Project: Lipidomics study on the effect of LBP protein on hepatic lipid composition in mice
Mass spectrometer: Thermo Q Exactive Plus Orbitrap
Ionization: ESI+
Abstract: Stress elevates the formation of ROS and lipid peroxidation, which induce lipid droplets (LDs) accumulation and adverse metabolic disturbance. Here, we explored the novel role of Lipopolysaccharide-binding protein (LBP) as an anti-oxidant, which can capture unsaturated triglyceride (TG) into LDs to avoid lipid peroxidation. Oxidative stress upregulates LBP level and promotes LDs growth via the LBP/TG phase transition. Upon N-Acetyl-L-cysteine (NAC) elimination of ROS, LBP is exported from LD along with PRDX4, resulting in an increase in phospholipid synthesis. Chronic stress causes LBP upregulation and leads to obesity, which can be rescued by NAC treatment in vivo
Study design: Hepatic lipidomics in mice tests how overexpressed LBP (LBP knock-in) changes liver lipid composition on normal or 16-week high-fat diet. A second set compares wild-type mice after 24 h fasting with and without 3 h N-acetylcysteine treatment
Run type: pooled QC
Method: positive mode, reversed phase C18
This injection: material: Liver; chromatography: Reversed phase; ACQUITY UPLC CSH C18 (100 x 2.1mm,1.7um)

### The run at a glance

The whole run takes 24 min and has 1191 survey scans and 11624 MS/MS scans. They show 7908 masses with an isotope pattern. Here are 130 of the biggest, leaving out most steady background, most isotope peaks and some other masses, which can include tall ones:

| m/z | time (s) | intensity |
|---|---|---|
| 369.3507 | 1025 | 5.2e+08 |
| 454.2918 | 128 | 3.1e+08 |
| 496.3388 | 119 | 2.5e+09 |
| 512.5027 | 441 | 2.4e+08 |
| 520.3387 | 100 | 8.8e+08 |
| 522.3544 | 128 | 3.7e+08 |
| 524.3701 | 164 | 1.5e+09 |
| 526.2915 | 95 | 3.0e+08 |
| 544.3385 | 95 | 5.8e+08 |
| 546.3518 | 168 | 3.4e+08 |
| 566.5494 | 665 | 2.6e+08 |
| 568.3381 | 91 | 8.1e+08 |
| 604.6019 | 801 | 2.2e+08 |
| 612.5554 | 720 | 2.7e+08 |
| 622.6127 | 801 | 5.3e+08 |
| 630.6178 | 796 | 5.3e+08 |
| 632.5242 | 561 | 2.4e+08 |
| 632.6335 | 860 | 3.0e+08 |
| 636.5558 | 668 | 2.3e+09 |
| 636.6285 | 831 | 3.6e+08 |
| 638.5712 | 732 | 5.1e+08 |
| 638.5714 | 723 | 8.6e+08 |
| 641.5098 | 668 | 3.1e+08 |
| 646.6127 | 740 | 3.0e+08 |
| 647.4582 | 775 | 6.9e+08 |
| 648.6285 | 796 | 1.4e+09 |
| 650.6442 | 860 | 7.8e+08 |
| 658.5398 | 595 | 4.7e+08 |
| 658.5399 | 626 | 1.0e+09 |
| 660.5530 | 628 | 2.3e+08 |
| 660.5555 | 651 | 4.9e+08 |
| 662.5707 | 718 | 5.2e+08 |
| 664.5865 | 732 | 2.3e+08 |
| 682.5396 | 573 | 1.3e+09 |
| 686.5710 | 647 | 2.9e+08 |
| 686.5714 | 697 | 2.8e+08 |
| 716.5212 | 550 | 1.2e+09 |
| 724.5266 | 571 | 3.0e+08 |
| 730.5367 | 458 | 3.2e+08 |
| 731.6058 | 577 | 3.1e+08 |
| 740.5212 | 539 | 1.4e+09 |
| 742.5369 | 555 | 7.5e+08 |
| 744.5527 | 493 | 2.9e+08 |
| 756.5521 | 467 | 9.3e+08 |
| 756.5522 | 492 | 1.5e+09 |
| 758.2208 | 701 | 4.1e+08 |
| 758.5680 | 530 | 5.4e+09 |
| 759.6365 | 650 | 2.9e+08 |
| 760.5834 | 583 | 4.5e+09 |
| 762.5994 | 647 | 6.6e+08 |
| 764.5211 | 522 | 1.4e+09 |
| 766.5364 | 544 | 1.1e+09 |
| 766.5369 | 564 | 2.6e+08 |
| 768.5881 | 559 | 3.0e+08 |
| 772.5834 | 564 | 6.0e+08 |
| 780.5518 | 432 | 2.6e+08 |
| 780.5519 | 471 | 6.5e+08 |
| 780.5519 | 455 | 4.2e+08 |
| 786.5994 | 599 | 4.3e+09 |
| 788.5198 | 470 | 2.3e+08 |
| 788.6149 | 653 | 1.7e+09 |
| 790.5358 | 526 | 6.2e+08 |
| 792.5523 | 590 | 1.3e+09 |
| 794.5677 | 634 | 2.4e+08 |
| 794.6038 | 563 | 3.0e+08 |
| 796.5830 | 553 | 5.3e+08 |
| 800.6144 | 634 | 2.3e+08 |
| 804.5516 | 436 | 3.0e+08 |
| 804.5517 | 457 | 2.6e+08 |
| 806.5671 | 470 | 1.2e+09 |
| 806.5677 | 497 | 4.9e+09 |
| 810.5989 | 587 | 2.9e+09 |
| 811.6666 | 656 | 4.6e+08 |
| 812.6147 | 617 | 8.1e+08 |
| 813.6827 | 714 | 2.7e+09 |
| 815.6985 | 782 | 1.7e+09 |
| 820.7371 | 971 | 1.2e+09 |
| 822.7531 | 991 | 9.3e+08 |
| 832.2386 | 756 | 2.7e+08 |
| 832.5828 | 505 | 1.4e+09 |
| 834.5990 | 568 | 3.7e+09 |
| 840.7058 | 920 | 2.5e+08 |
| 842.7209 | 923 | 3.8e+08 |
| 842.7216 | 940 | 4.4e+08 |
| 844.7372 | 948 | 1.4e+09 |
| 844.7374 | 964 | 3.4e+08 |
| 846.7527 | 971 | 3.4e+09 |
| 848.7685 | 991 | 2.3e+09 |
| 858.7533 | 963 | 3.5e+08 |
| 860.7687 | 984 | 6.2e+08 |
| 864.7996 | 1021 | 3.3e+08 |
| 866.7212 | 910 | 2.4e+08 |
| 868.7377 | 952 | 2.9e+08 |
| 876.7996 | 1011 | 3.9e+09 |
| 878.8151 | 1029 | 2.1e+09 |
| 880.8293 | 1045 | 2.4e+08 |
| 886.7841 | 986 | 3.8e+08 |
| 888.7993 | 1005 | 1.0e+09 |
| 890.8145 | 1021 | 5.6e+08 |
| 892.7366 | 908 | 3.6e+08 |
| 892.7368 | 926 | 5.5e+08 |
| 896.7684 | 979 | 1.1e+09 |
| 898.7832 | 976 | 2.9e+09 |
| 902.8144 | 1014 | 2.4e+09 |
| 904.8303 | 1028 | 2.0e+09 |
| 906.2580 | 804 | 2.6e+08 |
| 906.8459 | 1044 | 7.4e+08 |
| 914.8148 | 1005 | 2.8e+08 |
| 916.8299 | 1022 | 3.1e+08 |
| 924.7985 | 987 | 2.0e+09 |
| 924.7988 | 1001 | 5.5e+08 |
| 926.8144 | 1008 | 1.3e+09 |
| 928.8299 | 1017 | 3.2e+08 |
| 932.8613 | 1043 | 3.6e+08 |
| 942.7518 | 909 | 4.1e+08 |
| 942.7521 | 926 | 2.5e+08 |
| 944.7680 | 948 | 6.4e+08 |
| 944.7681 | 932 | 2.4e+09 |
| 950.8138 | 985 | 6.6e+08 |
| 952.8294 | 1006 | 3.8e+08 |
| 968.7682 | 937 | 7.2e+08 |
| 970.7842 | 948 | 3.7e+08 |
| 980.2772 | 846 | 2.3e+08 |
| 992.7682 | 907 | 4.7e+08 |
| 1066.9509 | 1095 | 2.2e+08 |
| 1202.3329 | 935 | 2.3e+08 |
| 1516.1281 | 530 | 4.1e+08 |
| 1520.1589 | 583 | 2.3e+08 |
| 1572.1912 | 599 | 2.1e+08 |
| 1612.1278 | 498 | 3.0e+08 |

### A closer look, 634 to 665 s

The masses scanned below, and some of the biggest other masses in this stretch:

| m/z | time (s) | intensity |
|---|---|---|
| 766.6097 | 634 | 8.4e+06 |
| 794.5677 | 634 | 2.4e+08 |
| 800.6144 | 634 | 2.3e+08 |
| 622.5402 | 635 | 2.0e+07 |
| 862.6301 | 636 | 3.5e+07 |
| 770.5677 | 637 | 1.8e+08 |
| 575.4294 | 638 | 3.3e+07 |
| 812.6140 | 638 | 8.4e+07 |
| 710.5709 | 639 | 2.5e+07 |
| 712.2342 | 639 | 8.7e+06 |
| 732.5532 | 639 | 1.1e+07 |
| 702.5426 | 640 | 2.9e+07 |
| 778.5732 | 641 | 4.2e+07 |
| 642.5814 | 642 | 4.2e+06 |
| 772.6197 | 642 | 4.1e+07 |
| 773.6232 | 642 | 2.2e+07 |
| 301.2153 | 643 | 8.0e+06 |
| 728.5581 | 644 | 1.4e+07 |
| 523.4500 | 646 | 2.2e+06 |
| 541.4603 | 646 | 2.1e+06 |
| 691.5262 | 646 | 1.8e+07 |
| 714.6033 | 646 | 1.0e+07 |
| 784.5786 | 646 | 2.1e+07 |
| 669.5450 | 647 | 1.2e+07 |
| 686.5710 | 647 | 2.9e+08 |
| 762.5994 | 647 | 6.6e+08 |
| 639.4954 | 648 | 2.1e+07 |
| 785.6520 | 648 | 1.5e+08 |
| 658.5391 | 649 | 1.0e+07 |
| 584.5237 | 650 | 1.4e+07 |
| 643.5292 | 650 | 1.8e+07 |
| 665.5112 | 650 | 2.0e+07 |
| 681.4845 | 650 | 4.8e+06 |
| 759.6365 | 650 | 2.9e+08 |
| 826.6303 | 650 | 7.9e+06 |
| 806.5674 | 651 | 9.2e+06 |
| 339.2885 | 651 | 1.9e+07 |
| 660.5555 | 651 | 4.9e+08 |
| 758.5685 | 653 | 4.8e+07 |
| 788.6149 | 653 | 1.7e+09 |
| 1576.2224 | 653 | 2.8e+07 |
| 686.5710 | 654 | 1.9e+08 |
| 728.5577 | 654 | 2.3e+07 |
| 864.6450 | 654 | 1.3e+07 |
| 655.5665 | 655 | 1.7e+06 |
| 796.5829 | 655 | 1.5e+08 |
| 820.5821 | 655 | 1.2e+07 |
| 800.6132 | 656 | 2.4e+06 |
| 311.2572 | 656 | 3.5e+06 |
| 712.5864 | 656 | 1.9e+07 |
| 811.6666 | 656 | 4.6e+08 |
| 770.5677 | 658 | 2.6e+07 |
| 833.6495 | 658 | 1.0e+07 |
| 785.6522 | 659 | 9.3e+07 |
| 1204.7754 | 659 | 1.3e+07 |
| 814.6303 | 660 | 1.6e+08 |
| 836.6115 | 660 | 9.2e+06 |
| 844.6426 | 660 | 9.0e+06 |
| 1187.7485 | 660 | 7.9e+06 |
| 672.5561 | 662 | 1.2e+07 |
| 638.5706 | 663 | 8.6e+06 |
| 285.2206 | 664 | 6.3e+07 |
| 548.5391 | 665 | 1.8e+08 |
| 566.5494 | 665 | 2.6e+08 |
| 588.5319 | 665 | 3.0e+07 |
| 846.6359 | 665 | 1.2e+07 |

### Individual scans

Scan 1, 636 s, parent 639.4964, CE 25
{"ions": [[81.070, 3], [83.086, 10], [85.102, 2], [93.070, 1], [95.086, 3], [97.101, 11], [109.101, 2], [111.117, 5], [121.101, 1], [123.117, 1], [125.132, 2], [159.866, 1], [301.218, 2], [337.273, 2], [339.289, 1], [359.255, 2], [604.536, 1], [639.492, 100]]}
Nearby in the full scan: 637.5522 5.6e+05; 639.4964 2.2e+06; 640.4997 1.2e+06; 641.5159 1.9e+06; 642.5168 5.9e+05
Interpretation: By mass alone: 125.132 C9H17+, 123.117 C9H15+, 121.101 C9H13+, 111.117 C8H15+, 109.101 C8H13+, 97.101 C7H13+, 95.086 C7H11+, 93.070 C7H9+, 85.102 C6H13+, 83.086 C6H11+, 81.070 C6H9+.

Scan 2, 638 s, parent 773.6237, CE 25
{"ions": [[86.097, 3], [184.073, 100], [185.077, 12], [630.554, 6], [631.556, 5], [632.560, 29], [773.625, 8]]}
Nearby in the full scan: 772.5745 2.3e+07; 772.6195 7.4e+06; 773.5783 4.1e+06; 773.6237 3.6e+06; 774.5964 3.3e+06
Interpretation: Probably PC O-36:2, C44H86NO7P, as [M+H]+. What was isolated is the M+1 isotope of that ion. The spectrum may be mixed.

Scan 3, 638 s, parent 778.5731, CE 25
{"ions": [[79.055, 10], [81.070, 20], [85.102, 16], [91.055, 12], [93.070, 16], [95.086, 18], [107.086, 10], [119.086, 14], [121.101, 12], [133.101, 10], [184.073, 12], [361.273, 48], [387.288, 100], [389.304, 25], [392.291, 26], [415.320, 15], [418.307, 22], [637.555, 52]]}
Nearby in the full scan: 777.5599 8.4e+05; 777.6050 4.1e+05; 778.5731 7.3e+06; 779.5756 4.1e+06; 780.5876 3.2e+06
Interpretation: Composition C45H81NO7P+; not identified further.

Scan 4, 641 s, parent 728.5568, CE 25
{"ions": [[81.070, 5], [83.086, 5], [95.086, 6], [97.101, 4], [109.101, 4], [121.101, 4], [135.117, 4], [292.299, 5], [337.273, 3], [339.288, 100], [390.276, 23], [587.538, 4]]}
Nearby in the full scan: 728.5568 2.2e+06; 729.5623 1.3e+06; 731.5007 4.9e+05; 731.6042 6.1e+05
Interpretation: Composition C41H79NO7P+; not identified further.

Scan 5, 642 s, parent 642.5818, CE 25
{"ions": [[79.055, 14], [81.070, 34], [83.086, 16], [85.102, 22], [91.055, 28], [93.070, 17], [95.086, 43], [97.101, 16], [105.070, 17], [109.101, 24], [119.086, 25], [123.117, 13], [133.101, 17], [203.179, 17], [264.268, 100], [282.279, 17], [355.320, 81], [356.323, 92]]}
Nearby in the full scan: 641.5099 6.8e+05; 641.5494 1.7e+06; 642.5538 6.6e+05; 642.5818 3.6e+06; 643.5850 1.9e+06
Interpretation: By mass alone: 133.101 C10H13+, 123.117 C9H15+, 119.086 C9H11+, 109.101 C8H13+, 105.070 C8H9+, 97.101 C7H13+, 95.086 C7H11+, 93.070 C7H9+, 91.055 C7H7+, 85.102 C6H13+, 83.086 C6H11+, 81.070 C6H9+, 79.055 C6H7+. Possible markers: 91.055 (benzyl or tropylium).

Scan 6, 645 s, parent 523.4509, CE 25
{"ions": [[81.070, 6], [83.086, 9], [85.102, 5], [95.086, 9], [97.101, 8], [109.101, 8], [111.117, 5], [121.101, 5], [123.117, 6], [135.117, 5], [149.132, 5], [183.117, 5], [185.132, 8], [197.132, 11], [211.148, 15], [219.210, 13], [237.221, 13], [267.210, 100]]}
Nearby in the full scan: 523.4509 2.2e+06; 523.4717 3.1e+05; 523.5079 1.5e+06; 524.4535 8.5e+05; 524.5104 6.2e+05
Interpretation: Composition C36H59O2+; not identified further. A better scan would help confirm this.

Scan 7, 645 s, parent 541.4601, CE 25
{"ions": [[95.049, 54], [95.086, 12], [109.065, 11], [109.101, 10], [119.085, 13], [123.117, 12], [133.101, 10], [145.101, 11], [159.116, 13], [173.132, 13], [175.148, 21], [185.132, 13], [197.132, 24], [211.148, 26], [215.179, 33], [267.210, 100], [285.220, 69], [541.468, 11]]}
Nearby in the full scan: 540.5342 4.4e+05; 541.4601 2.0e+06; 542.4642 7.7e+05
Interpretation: Composition C36H61O3+; not identified further.

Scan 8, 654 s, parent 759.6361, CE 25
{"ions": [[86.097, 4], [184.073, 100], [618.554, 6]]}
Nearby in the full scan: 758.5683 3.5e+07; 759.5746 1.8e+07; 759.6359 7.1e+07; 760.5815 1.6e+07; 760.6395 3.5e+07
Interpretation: [M+H]+ of SM 38:1;O2, C43H87N2O6P.
Annotated peaks: 86.097 C5H12N+ | 184.073 C5H15NO4P+

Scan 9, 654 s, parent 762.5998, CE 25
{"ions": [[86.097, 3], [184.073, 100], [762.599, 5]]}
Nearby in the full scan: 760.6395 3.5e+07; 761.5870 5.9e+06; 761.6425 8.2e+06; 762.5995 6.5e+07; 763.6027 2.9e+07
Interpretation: Likely formula C42H84NO8P ([M+H]+, ion C42H85NO8P+).
Annotated peaks: 184.073 C5H15NO4P+ | 762.599 precursor

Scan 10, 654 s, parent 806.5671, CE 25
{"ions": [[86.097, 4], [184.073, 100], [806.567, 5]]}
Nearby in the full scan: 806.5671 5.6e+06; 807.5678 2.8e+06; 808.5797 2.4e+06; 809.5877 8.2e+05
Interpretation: [M+H]+ of PC 38:6, C46H80NO8P.
Annotated peaks: 86.097 C5H12N+ | 184.073 C5H15NO4P+ | 806.567 precursor

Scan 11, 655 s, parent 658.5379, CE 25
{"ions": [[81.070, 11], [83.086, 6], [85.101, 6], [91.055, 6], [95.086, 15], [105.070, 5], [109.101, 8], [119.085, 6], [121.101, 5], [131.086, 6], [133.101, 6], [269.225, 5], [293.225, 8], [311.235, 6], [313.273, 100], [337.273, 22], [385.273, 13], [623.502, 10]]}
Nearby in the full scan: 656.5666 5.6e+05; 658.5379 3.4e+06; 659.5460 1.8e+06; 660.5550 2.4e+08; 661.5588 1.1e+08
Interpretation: The fragments point to diacylglycerol: DG 16:0_22:6, C41H68O5, [M+NH4]+.
Annotated peaks: 81.070 C6H9+ | 83.086 C6H11+ | 85.101 C6H13+ | 91.055 C7H7+ | 95.086 C7H11+ | 105.070 C8H9+ | 109.101 C8H13+ | 119.085 C9H11+ | 121.101 C9H13+ | 131.086 C10H11+ | 133.101 C10H13+ | 337.273 C21H37O3+ | 623.502 C41H67O4+ loss of H2O + NH3

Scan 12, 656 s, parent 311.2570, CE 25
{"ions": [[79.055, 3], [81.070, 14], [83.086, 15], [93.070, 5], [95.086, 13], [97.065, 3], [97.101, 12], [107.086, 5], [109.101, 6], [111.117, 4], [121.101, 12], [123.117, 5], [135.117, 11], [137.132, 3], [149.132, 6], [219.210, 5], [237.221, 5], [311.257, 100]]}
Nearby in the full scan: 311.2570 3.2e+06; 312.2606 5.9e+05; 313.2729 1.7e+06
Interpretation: Composition C19H35O3+; not identified further.
Annotated peaks: 79.055 C6H7+ | 81.070 C6H9+ | 83.086 C6H11+ | 93.070 C7H9+ | 95.086 C7H11+ | 97.065 C6H9O+ | 97.101 C7H13+ | 107.086 C8H11+ | 109.101 C8H13+ | 111.117 C8H15+ | 121.101 C9H13+ | 123.117 C9H15+ | 135.117 C10H15+ | 137.132 C10H17+ | 149.132 C11H17+ | 237.221 C16H29O+ loss of C3H6O2 | 311.257 precursor

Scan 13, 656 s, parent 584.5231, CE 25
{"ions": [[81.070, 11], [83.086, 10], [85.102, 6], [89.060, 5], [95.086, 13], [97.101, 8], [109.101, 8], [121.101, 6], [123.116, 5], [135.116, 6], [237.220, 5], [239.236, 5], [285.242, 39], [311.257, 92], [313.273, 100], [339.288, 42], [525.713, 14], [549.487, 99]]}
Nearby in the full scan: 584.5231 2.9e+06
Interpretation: diacylglycerol; DG 32:1; C35H66O5; [M+NH4]+.
Annotated peaks: 81.070 C6H9+ | 83.086 C6H11+ | 85.102 C6H13+ | 95.086 C7H11+ | 97.101 C7H13+ | 109.101 C8H13+ | 121.101 C9H13+ | 123.116 C9H15+ | 135.116 C10H15+ | 549.487 C35H65O4+ loss of H2O + NH3

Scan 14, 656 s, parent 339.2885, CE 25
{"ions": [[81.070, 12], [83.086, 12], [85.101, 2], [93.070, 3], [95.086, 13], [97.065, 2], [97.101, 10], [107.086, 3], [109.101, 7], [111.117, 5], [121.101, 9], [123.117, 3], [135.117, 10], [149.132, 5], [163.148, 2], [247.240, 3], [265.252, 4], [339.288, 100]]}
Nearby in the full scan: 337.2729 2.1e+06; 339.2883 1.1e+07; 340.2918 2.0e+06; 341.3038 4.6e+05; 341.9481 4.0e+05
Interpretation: Composition C21H39O3+; not identified further. Possibly formed in the source.
Annotated peaks: 81.070 C6H9+ | 83.086 C6H11+ | 85.101 C6H13+ | 93.070 C7H9+ | 95.086 C7H11+ | 97.065 C6H9O+ | 97.101 C7H13+ | 107.086 C8H11+ | 109.101 C8H13+ | 111.117 C8H15+ | 121.101 C9H13+ | 123.117 C9H15+ | 135.117 C10H15+ | 149.132 C11H17+ | 163.148 C12H19+ | 339.288 precursor

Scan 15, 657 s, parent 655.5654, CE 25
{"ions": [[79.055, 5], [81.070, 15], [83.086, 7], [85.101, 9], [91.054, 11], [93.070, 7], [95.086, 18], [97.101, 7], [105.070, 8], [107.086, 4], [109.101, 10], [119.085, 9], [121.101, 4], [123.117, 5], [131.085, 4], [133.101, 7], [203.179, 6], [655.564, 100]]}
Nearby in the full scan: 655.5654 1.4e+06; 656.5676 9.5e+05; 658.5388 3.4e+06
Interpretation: Likely formula C43H76O5 ([M+H-H2O]+, ion C43H75O4+).
Annotated peaks: 79.055 C6H7+ | 81.070 C6H9+ | 83.086 C6H11+ | 85.101 C6H13+ | 91.054 C7H7+ | 93.070 C7H9+ | 95.086 C7H11+ | 97.101 C7H13+ | 105.070 C8H9+ | 107.086 C8H11+ | 109.101 C8H13+ | 119.085 C9H11+ | 121.101 C9H13+ | 123.117 C9H15+ | 131.085 C10H11+ | 133.101 C10H13+ | 203.179 C15H23+ | 655.564 precursor

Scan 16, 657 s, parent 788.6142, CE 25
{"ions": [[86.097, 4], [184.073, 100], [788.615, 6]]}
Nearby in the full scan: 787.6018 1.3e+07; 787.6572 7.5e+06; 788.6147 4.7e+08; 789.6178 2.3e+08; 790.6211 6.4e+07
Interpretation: Likely formula C44H86NO8P ([M+H]+, ion C44H87NO8P+). Likely class: Glycerophospholipids.
Annotated peaks: 184.073 C5H15NO4P+ | 788.615 precursor

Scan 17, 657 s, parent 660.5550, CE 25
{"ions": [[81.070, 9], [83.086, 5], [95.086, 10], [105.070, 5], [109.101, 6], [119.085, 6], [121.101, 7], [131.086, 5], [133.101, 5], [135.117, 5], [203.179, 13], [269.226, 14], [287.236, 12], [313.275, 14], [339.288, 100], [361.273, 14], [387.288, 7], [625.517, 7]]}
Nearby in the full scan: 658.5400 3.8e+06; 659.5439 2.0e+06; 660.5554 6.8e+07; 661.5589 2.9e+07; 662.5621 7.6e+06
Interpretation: Lipid: DG 38:5 (C41H70O5, [M+NH4]+).
Annotated peaks: 81.070 C6H9+ | 83.086 C6H11+ | 95.086 C7H11+ | 105.070 C8H9+ | 109.101 C8H13+ | 119.085 C9H11+ | 121.101 C9H13+ | 131.086 C10H11+ | 133.101 C10H13+ | 135.117 C10H15+ | 203.179 C15H23+ | 313.275 C19H37O3+

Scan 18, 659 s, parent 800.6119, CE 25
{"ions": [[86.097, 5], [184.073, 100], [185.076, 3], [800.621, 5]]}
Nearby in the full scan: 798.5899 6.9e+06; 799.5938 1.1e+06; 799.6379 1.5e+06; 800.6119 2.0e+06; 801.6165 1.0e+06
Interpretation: Composition C45H87NO8P+; not identified further.
Annotated peaks: 86.097 C5H12N+ | 184.073 C5H15NO4P+ | 800.621 precursor

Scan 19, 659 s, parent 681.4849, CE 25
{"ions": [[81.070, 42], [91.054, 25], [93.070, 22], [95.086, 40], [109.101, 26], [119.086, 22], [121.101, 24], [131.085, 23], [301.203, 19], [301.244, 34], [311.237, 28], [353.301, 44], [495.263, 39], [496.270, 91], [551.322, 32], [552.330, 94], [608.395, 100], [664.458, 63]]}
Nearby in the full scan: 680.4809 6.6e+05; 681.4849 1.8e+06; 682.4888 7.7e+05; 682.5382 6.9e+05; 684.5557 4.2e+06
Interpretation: Comes out with scan 17, and together they fit one molecule, C41H70O5, as [M+NH4]+ there and [M+K]+ here. So this ion is probably C41H70KO5+.

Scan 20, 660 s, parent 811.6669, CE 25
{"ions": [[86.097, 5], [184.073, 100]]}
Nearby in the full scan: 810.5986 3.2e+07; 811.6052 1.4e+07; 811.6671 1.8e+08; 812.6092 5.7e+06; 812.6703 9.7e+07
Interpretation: Probably SM 42:3;O2, C47H91N2O6P, as [M+H]+.
Annotated peaks: 86.097 C5H12N+ | 184.073 C5H15NO4P+

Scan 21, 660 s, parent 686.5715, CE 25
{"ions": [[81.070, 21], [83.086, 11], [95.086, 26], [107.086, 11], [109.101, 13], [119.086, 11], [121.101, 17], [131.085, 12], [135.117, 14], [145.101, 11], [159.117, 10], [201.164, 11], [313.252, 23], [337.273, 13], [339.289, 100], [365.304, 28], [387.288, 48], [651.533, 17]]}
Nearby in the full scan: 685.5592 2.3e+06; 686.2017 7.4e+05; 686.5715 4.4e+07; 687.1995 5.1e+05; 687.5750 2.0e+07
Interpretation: Fragments are those of a diacylglycerol. Mass fits DG 18:1_22:5, C43H72O5, as [M+NH4]+.
Annotated peaks: 81.070 C6H9+ | 83.086 C6H11+ | 95.086 C7H11+ | 107.086 C8H11+ | 109.101 C8H13+ | 119.086 C9H11+ | 121.101 C9H13+ | 131.085 C10H11+ | 135.117 C10H15+ | 145.101 C11H13+ | 159.117 C12H15+ | 201.164 C15H21+ | 365.304 C23H41O3+ | 651.533 C43H71O4+ loss of H2O + NH3

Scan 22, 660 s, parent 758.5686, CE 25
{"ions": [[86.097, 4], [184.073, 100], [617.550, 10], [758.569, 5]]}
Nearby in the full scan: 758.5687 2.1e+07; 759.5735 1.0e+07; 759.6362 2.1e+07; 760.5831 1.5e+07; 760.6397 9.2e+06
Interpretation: Composition C42H81NO8P+; not identified further.
Annotated peaks: 184.073 C5H15NO4P+ | 617.550 C40H73O4+ | 758.569 precursor

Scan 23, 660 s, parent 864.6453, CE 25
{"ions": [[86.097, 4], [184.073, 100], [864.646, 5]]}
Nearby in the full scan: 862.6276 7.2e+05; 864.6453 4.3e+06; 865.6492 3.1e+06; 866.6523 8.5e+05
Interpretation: Likely formula C50H90NO8P ([M+H]+, ion C50H91NO8P+).
Annotated peaks: 86.097 C5H12N+ | 184.073 C5H15NO4P+ | 864.646 precursor

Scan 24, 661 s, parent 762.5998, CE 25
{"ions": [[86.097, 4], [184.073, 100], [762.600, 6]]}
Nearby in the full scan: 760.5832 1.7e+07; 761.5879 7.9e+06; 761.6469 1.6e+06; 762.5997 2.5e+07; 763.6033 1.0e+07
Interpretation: Fragments are those of a phosphatidylcholine. Mass fits PC 34:0, C42H84NO8P, as [M+H]+.
Annotated peaks: 184.073 C5H15NO4P+ | 762.600 precursor

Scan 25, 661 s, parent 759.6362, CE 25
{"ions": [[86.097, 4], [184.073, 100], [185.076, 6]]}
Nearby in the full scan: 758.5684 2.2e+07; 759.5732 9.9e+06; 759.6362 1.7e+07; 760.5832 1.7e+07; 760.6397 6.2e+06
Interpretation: Fragments are those of a sphingomyelin. Mass fits SM 38:1;O2, C43H87N2O6P, as [M+H]+.
Annotated peaks: 184.073 C5H15NO4P+

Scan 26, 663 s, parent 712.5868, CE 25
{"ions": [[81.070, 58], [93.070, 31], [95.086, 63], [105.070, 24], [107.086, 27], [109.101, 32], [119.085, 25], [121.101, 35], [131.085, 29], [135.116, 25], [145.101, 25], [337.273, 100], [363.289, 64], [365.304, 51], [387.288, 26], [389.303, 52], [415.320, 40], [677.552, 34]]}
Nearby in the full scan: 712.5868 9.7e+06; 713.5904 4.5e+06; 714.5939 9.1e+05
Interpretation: diacylglycerol; DG 42:7; C45H74O5; [M+NH4]+.
Annotated peaks: 81.070 C6H9+ | 93.070 C7H9+ | 95.086 C7H11+ | 105.070 C8H9+ | 107.086 C8H11+ | 109.101 C8H13+ | 119.085 C9H11+ | 121.101 C9H13+ | 131.085 C10H11+ | 135.116 C10H15+ | 145.101 C11H13+ | 363.289 C23H39O3+ | 677.552 C45H73O4+ loss of H2O + NH3

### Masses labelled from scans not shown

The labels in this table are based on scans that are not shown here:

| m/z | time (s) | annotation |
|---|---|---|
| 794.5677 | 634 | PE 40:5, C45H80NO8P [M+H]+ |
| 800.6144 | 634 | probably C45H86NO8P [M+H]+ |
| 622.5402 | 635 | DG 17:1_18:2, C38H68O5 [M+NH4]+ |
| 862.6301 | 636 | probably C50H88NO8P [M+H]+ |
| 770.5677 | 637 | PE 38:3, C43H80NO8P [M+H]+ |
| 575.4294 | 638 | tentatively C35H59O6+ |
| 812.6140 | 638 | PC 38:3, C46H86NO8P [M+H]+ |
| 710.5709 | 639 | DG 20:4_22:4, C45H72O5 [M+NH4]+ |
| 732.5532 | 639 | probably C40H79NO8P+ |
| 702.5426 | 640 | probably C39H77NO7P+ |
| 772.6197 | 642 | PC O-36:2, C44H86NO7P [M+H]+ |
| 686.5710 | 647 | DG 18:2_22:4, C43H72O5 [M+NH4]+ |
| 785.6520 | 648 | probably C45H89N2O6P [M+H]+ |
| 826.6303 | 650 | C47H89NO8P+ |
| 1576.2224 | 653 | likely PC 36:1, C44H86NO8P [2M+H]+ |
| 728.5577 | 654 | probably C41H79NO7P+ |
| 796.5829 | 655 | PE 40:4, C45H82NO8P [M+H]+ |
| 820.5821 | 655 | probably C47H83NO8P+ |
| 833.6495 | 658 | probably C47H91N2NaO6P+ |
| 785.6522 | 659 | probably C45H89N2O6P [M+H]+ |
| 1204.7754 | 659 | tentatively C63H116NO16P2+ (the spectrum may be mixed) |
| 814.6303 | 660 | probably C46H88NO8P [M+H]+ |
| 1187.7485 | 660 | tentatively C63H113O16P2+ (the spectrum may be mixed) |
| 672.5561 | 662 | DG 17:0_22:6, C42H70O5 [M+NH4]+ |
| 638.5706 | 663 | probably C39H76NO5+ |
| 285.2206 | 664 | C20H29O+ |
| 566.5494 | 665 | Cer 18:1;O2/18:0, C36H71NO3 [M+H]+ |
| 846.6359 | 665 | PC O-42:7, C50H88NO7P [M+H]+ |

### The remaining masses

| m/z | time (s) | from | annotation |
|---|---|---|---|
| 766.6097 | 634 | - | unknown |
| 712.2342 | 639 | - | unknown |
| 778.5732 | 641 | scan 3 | probably C45H81NO7P+ |
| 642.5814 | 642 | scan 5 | unknown |
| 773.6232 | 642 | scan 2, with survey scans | probably an isotope peak of 772.6197 |
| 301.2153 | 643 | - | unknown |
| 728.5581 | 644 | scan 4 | probably C41H79NO7P+ |
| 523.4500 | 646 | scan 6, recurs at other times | probably C36H59O2+ (perhaps background, or a peak's tail) |
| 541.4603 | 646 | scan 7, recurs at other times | probably C36H61O3+ (perhaps background, or a peak's tail) |
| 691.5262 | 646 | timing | probably [M+Na]+ of the molecule that gives 686.5710 (DG 18:2_22:4) |
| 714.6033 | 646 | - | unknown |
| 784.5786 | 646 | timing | probably [M+Na]+ of the molecule that gives 762.5994 (PC 34:0) |
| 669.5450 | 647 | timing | probably [M+H]+ of the molecule that gives 686.5710 (DG 18:2_22:4) |
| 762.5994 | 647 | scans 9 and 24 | PC 34:0, C42H84NO8P [M+H]+ |
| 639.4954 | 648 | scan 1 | unknown |
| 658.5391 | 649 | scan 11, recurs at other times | DG 16:0_22:6, C41H68O5 [M+NH4]+ (perhaps background, or a peak's tail) |
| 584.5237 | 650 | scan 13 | DG 32:1, C35H66O5 [M+NH4]+ |
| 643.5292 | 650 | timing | probably [M+H]+ of the molecule that gives 660.5555 (DG 38:5) |
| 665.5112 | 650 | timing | probably [M+Na]+ of the molecule that gives 660.5555 (DG 38:5) |
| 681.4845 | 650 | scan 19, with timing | probably [M+K]+ of the molecule that gives 660.5555 (DG 38:5) |
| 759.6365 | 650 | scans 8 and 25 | SM 38:1;O2, C43H87N2O6P [M+H]+ |
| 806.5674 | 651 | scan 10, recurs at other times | PC 38:6, C46H80NO8P [M+H]+ (perhaps background, or a peak's tail) |
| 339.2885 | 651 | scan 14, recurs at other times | C21H39O3+ (perhaps background, or a peak's tail) |
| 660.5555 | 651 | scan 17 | DG 38:5, C41H70O5 [M+NH4]+ |
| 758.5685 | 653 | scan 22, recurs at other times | C42H81NO8P+ (perhaps background, or a peak's tail) |
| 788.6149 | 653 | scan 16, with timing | probably [M+H]+ of the molecule that gives 1576.2224 (likely PC 36:1) |
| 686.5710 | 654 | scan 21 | DG 18:1_22:5, C43H72O5 [M+NH4]+ |
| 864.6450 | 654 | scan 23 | probably C50H90NO8P [M+H]+ |
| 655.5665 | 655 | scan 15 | probably C43H76O5 [M+H-H2O]+ |
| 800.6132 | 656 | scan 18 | C45H87NO8P+ |
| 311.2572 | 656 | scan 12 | C19H35O3+ |
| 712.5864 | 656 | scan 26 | DG 42:7, C45H74O5 [M+NH4]+ |
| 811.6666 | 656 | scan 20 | likely SM 42:3;O2, C47H91N2O6P [M+H]+ |
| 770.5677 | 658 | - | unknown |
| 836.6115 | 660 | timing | probably [M+Na]+ of the molecule that gives 814.6303 (C46H88NO8P) |
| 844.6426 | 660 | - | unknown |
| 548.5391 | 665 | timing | probably [M+H-H2O]+ of the molecule that gives 566.5494 (Cer 18:1;O2/18:0) |
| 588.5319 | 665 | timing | probably [M+Na]+ of the molecule that gives 566.5494 (Cer 18:1;O2/18:0) |

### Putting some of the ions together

- At 647 s, 2 masses probably come from one molecule, PC 34:0 (C42H84NO8P): 762.5994 [M+H]+ and 784.5786 [M+Na]+.
- At 647 s, 3 masses probably come from one molecule, DG 18:2_22:4 (C43H72O5): 686.5710 [M+NH4]+, 669.5450 [M+H]+ and 691.5262 [M+Na]+.
- At 651 s, 4 masses probably come from one molecule, DG 38:5 (C41H70O5): 660.5555 [M+NH4]+, 643.5292 [M+H]+, 665.5112 [M+Na]+ and 681.4845 [M+K]+.
- At 653 s, 2 masses probably come from one molecule, likely PC 36:1 (C44H86NO8P): 1576.2224 [2M+H]+ and 788.6149 [M+H]+.
- At 660 s, 2 masses probably come from one molecule, C46H88NO8P: 814.6303 [M+H]+ and 836.6115 [M+Na]+.
- At 665 s, 3 masses probably come from one molecule, Cer 18:1;O2/18:0 (C36H71NO3): 566.5494 [M+H]+, 588.5319 [M+Na]+ and 548.5391 [M+H-H2O]+.